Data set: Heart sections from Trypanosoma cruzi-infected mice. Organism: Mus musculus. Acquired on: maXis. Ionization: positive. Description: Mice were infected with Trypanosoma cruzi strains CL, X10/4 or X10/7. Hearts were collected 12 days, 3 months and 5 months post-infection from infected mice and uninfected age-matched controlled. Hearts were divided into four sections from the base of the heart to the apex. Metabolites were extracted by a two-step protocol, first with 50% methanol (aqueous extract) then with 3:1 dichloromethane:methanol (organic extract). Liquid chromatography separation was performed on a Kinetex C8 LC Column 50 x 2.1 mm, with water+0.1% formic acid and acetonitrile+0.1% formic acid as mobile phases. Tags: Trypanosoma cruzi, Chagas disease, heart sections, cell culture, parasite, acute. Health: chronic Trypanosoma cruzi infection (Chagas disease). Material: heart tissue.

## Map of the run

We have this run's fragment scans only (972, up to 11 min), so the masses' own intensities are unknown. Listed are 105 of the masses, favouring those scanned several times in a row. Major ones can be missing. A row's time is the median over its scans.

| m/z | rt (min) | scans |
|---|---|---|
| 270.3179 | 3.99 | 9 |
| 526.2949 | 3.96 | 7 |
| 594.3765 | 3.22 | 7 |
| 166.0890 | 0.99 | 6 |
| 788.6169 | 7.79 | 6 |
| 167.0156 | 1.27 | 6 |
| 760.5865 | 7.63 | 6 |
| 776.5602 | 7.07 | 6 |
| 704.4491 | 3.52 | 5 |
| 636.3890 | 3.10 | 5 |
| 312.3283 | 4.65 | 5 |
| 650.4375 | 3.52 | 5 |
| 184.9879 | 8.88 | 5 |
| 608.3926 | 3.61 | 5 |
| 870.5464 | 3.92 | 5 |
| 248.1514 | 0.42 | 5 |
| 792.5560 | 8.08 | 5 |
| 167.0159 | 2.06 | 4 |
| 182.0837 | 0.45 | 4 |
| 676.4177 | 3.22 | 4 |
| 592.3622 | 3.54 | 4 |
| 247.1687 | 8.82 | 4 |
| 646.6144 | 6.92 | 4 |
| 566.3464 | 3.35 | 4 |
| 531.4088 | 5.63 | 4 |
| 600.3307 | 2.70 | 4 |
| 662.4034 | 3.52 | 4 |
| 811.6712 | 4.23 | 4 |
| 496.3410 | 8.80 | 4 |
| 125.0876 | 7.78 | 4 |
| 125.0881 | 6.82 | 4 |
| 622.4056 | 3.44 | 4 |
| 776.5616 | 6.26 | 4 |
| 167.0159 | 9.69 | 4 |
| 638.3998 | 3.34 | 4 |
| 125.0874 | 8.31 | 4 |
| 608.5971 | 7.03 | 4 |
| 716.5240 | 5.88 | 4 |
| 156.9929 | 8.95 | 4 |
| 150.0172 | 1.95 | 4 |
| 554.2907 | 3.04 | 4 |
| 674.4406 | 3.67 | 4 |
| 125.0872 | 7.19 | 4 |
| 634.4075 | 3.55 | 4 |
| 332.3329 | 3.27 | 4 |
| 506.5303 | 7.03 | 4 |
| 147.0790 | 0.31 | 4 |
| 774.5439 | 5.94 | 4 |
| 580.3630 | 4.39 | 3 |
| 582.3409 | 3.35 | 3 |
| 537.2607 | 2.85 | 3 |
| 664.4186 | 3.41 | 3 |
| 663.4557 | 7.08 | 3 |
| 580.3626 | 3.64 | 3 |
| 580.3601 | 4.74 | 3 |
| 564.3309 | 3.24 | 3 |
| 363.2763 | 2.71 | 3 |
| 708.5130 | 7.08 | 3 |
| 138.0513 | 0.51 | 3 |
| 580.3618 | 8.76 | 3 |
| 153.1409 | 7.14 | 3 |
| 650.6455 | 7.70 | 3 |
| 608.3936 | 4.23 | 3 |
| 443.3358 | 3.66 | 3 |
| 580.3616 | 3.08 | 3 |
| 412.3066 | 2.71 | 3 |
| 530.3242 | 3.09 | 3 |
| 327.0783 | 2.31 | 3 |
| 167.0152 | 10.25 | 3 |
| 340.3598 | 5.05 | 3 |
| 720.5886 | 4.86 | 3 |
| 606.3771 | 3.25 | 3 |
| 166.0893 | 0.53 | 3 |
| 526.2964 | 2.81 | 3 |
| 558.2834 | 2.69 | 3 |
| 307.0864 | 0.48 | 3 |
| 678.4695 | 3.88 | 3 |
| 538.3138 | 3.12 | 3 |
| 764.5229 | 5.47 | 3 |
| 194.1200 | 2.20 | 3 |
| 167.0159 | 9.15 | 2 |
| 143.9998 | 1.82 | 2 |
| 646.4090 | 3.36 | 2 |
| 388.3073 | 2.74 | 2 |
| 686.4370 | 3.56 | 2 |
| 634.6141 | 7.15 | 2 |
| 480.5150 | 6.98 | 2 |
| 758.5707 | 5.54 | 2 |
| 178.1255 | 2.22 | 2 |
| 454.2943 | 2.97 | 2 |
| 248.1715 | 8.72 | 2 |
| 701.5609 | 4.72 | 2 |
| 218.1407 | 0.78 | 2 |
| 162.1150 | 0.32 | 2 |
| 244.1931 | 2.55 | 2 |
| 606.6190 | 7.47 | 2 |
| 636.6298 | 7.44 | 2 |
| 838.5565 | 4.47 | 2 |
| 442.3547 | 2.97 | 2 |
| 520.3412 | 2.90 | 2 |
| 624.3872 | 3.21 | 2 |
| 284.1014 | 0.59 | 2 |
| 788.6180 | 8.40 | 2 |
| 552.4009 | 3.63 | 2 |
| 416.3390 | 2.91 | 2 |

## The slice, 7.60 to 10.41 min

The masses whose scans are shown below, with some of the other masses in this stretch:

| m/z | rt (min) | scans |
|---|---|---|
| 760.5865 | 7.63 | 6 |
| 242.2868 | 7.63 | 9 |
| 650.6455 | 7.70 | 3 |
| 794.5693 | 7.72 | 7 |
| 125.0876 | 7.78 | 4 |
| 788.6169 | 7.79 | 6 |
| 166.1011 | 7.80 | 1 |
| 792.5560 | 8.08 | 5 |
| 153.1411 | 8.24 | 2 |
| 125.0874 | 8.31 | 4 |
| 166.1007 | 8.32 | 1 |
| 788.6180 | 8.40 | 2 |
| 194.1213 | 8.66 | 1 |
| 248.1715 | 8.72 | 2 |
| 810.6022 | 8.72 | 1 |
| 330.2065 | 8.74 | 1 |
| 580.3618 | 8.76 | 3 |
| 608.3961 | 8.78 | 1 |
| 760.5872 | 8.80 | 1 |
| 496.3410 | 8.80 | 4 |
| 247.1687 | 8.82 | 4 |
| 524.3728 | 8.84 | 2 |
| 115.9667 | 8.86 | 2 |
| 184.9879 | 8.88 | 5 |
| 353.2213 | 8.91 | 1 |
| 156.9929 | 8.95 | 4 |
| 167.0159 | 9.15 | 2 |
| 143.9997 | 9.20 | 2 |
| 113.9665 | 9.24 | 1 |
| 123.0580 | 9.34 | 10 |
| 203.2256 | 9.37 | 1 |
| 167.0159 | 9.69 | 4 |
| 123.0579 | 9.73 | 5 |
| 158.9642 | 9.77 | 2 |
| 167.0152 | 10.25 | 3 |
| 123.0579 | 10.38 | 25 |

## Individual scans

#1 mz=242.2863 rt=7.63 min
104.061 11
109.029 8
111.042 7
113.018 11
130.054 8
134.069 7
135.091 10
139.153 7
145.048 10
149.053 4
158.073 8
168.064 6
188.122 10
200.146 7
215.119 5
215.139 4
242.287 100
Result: Best ion formula, uncertain: C16H36N+. A better scan would help confirm this.

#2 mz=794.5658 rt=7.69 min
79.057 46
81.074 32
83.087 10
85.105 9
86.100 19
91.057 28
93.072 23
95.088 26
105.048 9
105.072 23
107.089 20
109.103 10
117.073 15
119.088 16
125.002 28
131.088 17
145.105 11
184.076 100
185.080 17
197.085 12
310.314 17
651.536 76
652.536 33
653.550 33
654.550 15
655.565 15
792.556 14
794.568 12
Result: Best ion formula, uncertain: C45H81NO8P+.

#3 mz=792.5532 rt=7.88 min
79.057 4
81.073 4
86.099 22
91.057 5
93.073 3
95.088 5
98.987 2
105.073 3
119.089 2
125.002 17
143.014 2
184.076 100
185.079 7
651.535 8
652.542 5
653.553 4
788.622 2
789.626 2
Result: Best ion formula, uncertain: C45H79NO8P+. Confidence 0.84. Likely class: Glycerophospholipids. A better scan would help confirm this.
Peaks: m/z 651.535 C43H71O4+ loss of C2H8NO4P; m/z 652.542 C39H75NO4P+ loss of C6H4O4

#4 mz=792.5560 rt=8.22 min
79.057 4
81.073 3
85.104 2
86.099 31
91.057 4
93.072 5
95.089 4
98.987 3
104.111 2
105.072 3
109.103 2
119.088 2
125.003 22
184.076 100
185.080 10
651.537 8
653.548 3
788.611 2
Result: Best ion formula, uncertain: C43H80NNaO8P+. This ion alone may not settle the call. Confidence 0.60.

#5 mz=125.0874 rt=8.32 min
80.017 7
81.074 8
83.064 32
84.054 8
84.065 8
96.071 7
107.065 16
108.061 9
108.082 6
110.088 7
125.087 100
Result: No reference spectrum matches. No formula scored well. Losses from the precursor: NH3 to 108.061.

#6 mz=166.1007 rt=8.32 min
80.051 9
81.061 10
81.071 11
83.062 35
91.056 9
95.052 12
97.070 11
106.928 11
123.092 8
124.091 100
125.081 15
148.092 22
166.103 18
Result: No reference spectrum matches. No formula scored well. Losses from the precursor: C2H2O to 124.091. Small ions: 83.062 C4H7N2+, 80.051 C5H6N+.

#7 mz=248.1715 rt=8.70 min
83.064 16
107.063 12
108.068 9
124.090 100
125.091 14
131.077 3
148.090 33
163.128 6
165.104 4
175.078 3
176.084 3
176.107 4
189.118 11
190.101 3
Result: The ion is C12H19N6+. What was isolated is the M+1 isotope of that ion.

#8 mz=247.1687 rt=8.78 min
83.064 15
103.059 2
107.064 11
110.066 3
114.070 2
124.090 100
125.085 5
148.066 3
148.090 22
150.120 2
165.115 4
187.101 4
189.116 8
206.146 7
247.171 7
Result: Best ion formula, uncertain: C12H19N6+. A better scan would help confirm this. Some main peaks are unassigned, so the spectrum may be mixed.

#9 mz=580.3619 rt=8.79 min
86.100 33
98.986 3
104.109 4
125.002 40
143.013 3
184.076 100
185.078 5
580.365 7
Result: Likely formula C28H54NO9P ([M+H]+, ion C28H55NO9P+). Confidence 0.93. Likely class: Glycerophospholipids.

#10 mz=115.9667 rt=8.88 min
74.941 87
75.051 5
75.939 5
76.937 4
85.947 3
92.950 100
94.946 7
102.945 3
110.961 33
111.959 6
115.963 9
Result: Likely inorganic or metal-containing ion. Confidence 0.80.

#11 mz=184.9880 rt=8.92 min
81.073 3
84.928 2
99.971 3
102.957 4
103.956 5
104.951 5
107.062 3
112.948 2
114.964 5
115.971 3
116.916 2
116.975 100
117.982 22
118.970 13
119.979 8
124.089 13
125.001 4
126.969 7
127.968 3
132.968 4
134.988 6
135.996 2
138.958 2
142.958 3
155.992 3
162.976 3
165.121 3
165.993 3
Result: Likely inorganic or metal-containing ion. Confidence 0.80.

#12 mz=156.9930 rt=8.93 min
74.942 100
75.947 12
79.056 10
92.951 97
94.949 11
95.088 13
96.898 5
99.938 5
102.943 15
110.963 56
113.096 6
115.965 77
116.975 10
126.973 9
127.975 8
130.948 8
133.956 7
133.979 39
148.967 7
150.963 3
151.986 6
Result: Likely inorganic or metal-containing ion. Confidence 0.80.

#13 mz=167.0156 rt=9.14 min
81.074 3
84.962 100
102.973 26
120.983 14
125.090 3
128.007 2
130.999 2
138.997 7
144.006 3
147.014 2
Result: Likely inorganic or metal-containing ion. Confidence 0.80.

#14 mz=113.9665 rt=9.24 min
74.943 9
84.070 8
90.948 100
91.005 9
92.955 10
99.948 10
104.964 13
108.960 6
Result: Likely inorganic or metal-containing ion. Confidence 0.80.

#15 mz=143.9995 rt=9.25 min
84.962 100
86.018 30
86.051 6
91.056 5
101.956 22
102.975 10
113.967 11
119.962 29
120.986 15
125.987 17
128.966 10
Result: Likely inorganic or metal-containing ion. A better scan would help confirm this. Confidence 0.68.

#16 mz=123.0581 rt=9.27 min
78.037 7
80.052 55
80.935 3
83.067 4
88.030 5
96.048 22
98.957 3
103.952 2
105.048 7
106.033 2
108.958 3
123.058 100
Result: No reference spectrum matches. No formula scored well. Losses from the precursor: H2O to 105.048, HCN to 96.048, HNCO to 80.052, CH3NO to 78.037.

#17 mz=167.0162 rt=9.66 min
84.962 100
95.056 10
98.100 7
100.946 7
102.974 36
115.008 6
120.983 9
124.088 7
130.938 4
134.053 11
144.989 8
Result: Likely inorganic or metal-containing ion. Confidence 0.80.

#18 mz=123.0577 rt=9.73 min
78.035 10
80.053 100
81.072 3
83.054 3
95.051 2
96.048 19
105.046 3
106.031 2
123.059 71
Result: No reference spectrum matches. No formula scored well. Losses from the precursor: HNCO to 80.053, CH3NO to 78.035.

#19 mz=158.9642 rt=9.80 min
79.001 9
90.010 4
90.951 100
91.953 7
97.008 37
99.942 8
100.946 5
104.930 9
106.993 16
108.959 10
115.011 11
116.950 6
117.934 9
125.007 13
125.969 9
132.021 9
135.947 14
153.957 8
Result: Likely salt cluster ion. Confidence 0.80.

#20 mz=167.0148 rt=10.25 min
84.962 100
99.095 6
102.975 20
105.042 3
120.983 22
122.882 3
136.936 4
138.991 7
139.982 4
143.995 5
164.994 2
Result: Likely inorganic or metal-containing ion. Confidence 0.80.

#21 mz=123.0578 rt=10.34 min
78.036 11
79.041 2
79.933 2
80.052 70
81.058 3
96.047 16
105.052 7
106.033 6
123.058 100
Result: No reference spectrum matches. No formula scored well. Losses from the precursor: HCN to 96.047, HNCO to 80.052, CH3NO to 78.036.

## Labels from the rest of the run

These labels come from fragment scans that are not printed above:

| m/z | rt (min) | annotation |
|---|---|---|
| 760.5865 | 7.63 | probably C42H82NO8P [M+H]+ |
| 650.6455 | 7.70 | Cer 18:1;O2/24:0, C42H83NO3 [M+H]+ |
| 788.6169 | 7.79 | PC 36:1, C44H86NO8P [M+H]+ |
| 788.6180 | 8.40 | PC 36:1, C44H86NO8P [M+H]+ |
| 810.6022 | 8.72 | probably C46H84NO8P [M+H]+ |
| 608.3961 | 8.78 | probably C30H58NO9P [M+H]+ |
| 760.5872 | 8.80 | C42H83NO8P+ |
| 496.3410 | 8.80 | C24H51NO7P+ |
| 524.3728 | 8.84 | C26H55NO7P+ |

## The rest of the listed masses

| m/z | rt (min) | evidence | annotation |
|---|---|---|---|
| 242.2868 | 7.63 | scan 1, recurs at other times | tentatively C16H36N+ (perhaps background, or a peak's tail) |
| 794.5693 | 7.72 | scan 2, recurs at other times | tentatively C45H81NO8P+ (perhaps background, or a peak's tail) |
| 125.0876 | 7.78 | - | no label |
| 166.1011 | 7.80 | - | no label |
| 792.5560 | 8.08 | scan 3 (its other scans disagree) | tentatively C45H79NO8P+ |
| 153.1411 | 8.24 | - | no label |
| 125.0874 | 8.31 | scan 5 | no label |
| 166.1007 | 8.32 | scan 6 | no label |
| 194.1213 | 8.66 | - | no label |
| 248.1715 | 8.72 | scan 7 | perhaps an isotope peak of C12H19N6+ |
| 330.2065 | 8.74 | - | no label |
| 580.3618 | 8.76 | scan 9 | probably C28H54NO9P [M+H]+ |
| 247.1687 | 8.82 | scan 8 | tentatively C12H19N6+ (the spectrum may be mixed) |
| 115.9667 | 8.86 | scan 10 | probably an inorganic or metal-containing ion |
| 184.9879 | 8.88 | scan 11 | probably an inorganic or metal-containing ion |
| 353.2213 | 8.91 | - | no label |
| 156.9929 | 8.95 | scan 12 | probably an inorganic or metal-containing ion |
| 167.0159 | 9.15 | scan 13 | probably an inorganic or metal-containing ion |
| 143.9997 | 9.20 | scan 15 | probably an inorganic or metal-containing ion |
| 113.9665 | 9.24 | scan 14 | probably an inorganic or metal-containing ion |
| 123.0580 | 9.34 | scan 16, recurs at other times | no label (perhaps background, or a peak's tail) |
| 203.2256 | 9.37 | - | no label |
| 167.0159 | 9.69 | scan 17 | probably an inorganic or metal-containing ion |
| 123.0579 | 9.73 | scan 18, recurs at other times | no label (perhaps background, or a peak's tail) |
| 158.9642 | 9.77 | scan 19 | probably a salt cluster ion |
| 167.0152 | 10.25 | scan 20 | probably an inorganic or metal-containing ion |
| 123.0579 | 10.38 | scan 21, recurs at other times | no label (perhaps background, or a peak's tail) |